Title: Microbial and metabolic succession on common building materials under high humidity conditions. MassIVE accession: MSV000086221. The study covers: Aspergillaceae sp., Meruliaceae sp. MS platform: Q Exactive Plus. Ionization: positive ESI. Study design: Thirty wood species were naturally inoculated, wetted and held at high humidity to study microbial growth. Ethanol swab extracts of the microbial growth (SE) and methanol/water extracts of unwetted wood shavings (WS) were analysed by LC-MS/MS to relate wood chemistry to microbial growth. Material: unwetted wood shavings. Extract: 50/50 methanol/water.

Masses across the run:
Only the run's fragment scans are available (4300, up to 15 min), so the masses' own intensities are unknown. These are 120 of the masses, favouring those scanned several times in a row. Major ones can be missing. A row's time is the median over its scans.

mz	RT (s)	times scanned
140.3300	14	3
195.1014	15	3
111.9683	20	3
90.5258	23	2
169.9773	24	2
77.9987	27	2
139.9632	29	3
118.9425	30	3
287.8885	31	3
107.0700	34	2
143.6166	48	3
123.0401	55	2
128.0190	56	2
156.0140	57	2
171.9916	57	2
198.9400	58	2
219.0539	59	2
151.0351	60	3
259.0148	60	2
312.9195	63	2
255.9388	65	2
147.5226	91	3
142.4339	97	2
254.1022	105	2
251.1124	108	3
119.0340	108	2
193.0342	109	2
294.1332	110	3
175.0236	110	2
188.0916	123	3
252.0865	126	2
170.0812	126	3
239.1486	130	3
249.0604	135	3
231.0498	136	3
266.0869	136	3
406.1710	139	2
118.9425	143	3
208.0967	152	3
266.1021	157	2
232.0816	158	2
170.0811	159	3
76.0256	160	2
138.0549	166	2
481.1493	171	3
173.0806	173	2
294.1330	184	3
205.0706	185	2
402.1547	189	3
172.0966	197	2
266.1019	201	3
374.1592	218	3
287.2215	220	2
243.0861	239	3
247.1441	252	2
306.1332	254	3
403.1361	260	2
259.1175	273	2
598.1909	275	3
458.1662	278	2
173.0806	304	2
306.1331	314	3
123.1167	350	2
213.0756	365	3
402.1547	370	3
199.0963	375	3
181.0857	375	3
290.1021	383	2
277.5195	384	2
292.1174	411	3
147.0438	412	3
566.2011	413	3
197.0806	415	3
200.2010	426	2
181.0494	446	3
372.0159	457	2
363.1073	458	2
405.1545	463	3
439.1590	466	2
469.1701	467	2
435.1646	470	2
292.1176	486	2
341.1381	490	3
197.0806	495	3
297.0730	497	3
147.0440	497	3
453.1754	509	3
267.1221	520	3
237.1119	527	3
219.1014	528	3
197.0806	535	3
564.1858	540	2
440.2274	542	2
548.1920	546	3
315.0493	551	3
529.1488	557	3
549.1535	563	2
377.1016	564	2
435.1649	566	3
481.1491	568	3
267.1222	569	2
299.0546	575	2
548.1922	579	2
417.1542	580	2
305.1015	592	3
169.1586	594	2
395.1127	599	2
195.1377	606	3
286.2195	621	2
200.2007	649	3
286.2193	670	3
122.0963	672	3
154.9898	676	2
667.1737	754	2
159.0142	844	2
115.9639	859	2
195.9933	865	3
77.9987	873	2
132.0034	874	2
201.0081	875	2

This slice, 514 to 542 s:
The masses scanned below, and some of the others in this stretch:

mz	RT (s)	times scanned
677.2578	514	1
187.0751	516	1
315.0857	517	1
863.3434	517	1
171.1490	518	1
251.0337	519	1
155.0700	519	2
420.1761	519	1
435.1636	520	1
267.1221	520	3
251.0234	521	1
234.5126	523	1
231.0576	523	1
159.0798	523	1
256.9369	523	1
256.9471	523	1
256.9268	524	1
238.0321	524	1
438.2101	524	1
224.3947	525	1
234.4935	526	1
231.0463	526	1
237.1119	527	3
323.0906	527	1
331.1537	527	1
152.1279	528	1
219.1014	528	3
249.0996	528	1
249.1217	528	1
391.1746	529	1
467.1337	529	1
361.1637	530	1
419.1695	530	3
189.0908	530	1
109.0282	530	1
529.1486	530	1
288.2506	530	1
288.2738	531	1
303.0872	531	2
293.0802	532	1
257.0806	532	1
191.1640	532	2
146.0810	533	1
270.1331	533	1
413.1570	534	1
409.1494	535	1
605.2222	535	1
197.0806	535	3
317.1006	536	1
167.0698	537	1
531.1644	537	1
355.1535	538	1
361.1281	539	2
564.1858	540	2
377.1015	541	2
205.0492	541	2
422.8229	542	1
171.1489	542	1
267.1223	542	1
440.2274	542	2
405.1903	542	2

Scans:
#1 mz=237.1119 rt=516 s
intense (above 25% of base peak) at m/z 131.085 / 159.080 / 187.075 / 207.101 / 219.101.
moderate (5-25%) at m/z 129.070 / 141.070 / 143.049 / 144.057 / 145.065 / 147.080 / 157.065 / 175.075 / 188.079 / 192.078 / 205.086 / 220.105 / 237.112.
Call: The ion is C13H17O4+.

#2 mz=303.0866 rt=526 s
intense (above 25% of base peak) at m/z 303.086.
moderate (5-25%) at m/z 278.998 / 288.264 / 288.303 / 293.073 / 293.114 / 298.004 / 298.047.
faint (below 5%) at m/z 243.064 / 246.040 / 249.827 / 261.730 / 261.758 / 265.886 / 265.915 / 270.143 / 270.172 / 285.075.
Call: Best ion formula, uncertain: C16H15O6+. This scan alone may not settle the call.

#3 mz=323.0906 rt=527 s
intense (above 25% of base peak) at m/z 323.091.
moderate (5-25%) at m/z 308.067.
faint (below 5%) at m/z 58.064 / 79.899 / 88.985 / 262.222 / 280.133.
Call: Tentative formulas, best first: C19H15O5+, score 0.30.

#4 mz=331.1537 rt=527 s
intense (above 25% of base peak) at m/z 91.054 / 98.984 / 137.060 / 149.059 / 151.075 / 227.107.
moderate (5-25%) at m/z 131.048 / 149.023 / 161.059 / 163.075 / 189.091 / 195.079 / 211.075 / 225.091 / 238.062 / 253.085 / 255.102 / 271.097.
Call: Fragment formulas: 151.075 C9H11O2+, 149.059 C9H9O2+, 137.060 C8H9O2+, 91.054 C7H7+. Ion C19H23O5+, likely [M+H]+ of C19H22O5; structure open.

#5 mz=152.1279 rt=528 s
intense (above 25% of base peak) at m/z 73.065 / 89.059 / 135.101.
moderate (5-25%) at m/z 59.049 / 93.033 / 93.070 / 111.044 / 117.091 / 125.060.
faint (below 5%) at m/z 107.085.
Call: Tentatively 2-(2-Ethoxyethoxy)ethanol, CCOCCOCCO (C6H14O3, [M+NH4]+).
Possible structures for C6H14O3 [M+NH4]+ (probability): 54% 2-(2-Ethoxyethoxy)ethanol, CCOCCOCCO | 46% not listed

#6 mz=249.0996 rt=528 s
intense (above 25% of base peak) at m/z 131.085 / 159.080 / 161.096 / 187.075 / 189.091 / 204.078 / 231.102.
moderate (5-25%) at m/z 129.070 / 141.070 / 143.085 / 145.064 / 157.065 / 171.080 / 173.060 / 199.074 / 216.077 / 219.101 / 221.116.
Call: Losses from the precursor: CH3NO to 204.078. Low-mass fragments fit 143.085 C11H11+, 141.070 C11H9+, 131.085 C10H11+, 129.070 C10H9+.

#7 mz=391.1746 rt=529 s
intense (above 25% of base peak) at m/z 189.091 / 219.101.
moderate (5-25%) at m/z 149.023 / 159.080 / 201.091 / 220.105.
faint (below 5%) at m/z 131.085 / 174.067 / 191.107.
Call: Tentatively 5-Methoxy-(+)-isolariciresinol, COc1cc2c(cc1O)C(c1cc(OC)c(O)c(OC)c1)C(CO)C(CO)C2 or a related isomer (C21H26O7, [M+H]+).
Possible structures for C21H26O7 [M+H]+ (probability): 35% 5-Methoxy-(+)-isolariciresinol, COc1cc2c(cc1O)C(c1cc(OC)c(O)c(OC)c1)C(CO)C(CO)C2 | 4% 5'-Methoxylariciresinol, COc1cc(CC2COC(c3cc(OC)c(O)c(OC)c3)C2CO)ccc1O | 4% 8-methoxyisolariciresinol, COc1cc(C2c3c(cc(OC)c(O)c3OC)CC(CO)C2CO)ccc1O | 57% not listed

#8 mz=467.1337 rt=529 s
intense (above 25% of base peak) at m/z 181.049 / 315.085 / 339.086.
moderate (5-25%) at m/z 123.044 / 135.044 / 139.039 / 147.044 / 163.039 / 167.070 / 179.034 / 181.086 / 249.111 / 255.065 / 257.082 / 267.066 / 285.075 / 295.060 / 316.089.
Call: The ion is C25H23O9+.

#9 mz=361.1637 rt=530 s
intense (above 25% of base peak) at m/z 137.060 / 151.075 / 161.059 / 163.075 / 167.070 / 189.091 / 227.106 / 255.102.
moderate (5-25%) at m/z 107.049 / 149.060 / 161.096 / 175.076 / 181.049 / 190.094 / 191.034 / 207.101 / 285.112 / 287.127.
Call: The ion is C20H25O6+.

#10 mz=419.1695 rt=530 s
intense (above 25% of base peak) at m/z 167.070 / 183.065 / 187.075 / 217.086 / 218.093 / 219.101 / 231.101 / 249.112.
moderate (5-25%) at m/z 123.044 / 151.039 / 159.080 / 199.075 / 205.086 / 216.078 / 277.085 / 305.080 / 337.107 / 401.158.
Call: Ion C22H27O8+, likely [M+H]+ of C22H26O8; structure open.

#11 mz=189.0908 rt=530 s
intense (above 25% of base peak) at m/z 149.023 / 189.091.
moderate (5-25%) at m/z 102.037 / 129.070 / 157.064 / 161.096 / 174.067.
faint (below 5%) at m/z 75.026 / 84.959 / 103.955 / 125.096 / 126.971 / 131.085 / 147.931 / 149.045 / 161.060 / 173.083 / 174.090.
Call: Fragment formulas: 161.096 C11H13O+, 161.060 C10H9O2+, 157.064 C11H9O+, 129.070 C10H9+. The ion is C12H13O2+.

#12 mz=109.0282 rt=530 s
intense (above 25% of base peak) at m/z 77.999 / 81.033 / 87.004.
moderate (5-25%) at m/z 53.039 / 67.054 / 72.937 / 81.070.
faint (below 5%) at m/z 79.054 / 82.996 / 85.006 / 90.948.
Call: The ion is C6H5O2+.

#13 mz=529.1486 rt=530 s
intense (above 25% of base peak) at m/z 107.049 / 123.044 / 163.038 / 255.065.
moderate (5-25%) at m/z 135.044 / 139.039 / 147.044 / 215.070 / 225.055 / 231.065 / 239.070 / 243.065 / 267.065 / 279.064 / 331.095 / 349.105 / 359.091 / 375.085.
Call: Ion C30H25O9+, likely [M+H]+ of C30H24O9; structure open.

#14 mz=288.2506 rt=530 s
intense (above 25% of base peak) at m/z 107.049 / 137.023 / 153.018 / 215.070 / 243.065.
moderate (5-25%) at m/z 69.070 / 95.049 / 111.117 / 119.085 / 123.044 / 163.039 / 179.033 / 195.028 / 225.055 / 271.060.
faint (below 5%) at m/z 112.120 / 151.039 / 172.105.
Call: Low-mass fragments fit 69.070 C5H9+.

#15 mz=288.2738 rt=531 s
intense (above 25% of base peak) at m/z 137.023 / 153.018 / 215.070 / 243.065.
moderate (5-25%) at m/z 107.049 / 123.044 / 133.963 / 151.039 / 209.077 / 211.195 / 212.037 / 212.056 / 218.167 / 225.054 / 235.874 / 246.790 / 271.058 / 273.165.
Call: Not annotated.

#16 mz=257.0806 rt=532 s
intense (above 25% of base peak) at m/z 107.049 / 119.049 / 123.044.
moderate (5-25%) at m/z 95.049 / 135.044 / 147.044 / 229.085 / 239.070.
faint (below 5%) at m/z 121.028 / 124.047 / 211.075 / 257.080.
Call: Ion C15H13O4+, likely [M+H]+ of C15H12O4; structure open.

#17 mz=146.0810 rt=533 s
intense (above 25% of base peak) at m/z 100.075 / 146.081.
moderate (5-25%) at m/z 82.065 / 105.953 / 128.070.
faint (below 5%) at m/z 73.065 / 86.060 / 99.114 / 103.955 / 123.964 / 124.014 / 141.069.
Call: Fragments: 128.070 C6H10NO2+, 100.075 C5H10NO+, 82.065 C5H8N+. Ion C6H12NO3+, likely [M+H]+ of C6H11NO3; structure open.
Possible structures for C6H11NO3 [M+H]+ (probability): 7% CN1CC(O)CC1C(=O)O | 6% O=C(O)C1CCC(O)CN1 | 87% not listed

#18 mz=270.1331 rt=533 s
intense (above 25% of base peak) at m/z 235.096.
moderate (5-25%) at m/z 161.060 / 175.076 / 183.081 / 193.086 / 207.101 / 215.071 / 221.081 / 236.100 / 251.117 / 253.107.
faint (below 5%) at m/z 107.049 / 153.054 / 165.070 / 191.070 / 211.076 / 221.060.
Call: The ion is C13H20NO5+.

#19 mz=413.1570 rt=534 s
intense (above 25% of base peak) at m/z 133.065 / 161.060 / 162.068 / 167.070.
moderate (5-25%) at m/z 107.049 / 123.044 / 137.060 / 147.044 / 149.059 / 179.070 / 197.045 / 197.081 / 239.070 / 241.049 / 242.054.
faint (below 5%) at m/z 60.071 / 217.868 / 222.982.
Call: Comes out with scan 7, and together they fit one molecule, C21H26O7, as [M+H]+ there and [M+Na]+ here. That would make the ion C21H26NaO7+.

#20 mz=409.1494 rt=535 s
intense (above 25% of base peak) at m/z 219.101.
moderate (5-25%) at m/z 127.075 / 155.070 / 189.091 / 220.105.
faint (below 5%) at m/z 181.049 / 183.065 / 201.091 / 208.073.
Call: Ion C20H25O9+, likely [M+H]+ of C20H24O9; structure open.

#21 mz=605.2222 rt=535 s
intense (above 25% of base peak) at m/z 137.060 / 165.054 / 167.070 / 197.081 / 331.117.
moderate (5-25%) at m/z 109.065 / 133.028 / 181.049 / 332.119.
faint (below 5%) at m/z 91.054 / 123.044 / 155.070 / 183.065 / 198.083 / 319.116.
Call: Ion C30H37O13+, likely [M+H]+ of C30H36O13; structure open.

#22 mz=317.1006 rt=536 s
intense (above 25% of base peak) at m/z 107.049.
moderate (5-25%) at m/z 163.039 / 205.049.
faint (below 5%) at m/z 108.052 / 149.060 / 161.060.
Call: Tentative formulas, best first: C17H17O6+, score 0.84. If right, neutral C17H16O6, [M+H]+. Low-mass fragments fit 107.049 C7H7O+.

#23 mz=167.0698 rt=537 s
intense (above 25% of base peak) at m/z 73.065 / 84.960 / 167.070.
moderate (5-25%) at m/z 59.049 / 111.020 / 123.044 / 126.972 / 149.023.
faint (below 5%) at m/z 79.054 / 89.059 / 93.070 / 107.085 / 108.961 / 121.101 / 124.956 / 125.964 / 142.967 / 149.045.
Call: Ion C9H11O3+, likely [M+H]+ of C9H10O3; structure open.

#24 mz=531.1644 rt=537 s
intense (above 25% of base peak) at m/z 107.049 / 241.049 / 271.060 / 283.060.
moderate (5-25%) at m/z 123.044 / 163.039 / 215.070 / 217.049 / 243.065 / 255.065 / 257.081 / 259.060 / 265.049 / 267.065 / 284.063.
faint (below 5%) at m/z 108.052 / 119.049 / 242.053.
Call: Best ion formula, uncertain: C30H27O9+.
Possible structures for C30H26O9 [M+H]+ (probability): 18% Oc1ccc(C2Oc3c(c(O)cc(O)c3C3c4ccc(O)cc4OC(c4ccc(O)cc4)C3O)CC2O)cc1 | 7% COc1cc(C2Oc3cc4c(c(O)c3C2c2cc(O)cc(O)c2)CC(O)C(c2ccc(O)cc2)O4)ccc1O | 3% Oc1ccc(C2Oc3cc(O)ccc3C(c3ccc(O)c4c3OC(c3ccc(O)c(O)c3)C(O)C4)C2O)cc1 | 72% not listed

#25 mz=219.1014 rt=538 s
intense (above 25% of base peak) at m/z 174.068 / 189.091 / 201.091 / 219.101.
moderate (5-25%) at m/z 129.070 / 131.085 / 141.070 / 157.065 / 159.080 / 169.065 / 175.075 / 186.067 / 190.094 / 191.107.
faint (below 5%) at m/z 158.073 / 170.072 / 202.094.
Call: The ion is C13H15O3+.

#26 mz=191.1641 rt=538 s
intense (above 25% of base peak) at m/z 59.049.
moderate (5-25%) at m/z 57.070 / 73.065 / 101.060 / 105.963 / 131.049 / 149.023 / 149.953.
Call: Fragment formulas: 101.060 C5H9O2+, 73.065 C4H9O+, 59.049 C3H7O+, 57.070 C4H9+. Ion C10H23O3+, likely [M+H]+ of C10H22O3; structure open.
Possible structures for C10H22O3 [M+H]+ (probability): 17% 1-(1-butoxypropan-2-yloxy)propan-2-ol, CCCCOCC(C)OCC(C)O | 3% 3-(3-butoxypropoxy)propan-1-ol, CCCCOCCCOCCCO (in silico) | 80% not listed

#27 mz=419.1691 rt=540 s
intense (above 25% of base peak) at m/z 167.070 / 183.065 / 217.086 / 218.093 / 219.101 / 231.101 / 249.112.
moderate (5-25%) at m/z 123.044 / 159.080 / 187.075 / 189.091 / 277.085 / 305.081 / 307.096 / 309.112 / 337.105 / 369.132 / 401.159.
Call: Fragments: 249.112 C14H17O4+, 231.101 C14H15O3+, 219.101 C13H15O3+, 183.065 C9H11O4+. Ion C22H27O8+, likely [M+H]+ of C22H26O8; structure open.

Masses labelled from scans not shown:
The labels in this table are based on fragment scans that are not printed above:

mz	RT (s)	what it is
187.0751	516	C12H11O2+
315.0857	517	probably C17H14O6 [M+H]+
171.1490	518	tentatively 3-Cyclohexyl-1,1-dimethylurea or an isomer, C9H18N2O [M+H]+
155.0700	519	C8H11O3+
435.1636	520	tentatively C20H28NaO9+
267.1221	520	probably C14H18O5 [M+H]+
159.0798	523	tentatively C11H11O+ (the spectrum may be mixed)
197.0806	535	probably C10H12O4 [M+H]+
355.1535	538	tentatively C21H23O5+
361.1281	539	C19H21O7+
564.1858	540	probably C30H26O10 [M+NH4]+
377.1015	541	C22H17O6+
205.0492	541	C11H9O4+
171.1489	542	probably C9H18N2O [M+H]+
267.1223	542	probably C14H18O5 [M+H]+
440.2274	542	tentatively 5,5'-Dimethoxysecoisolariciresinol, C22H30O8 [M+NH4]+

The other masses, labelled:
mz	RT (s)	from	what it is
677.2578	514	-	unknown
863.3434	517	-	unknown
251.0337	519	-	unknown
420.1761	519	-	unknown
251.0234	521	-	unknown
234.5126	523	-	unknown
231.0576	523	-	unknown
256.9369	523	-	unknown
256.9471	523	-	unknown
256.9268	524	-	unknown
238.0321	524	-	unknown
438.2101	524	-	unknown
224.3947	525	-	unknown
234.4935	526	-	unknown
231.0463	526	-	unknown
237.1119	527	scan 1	C13H17O4+
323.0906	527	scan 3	unknown
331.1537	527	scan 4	probably C19H22O5 [M+H]+
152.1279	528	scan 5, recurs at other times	tentatively 2-(2-Ethoxyethoxy)ethanol, C6H14O3 [M+NH4]+, usually a lab contaminant (perhaps background, or a peak's tail)
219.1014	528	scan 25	C13H15O3+
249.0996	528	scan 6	unknown
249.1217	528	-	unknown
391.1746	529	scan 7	tentatively 5-Methoxy-(+)-isolariciresinol or an isomer, C21H26O7 [M+H]+
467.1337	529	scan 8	C25H23O9+
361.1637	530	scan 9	C20H25O6+
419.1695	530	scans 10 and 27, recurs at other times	probably C22H26O8 [M+H]+ (perhaps background, or a peak's tail)
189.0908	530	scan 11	C12H13O2+
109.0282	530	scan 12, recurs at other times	probably C6H5O2+ (perhaps background, or a peak's tail)
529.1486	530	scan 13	probably C30H24O9 [M+H]+
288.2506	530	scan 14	unknown
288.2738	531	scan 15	unknown
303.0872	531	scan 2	tentatively C16H15O6+
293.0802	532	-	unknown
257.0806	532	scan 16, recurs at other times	probably C15H12O4 [M+H]+ (perhaps background, or a peak's tail)
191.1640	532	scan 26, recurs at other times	probably C10H22O3 [M+H]+ (perhaps background, or a peak's tail)
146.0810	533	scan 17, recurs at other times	probably C6H11NO3 [M+H]+ (perhaps background, or a peak's tail)
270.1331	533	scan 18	C13H20NO5+
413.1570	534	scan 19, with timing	probably [M+Na]+ of the molecule that gives 391.1746 (tentatively 5-Methoxy-(+)-isolariciresinol or an isomer)
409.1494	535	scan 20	probably C20H24O9 [M+H]+
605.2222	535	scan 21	probably C30H36O13 [M+H]+
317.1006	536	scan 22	unknown
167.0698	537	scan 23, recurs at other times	probably C9H10O3 [M+H]+ (perhaps background, or a peak's tail)
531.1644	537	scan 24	tentatively C30H27O9+
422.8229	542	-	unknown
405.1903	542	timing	probably [M+H-H2O]+ of the molecule that gives 440.2274 (tentatively 5,5'-Dimethoxysecoisolariciresinol)

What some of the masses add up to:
- At 529 s, 2 masses probably come from one molecule, tentatively 5-Methoxy-(+)-isolariciresinol or an isomer (C21H26O7): 391.1746 [M+H]+ and 413.1570 [M+Na]+.
- At 542 s, 2 masses probably come from one molecule, tentatively 5,5'-Dimethoxysecoisolariciresinol (C22H30O8): 440.2274 [M+NH4]+ and 405.1903 [M+H-H2O]+.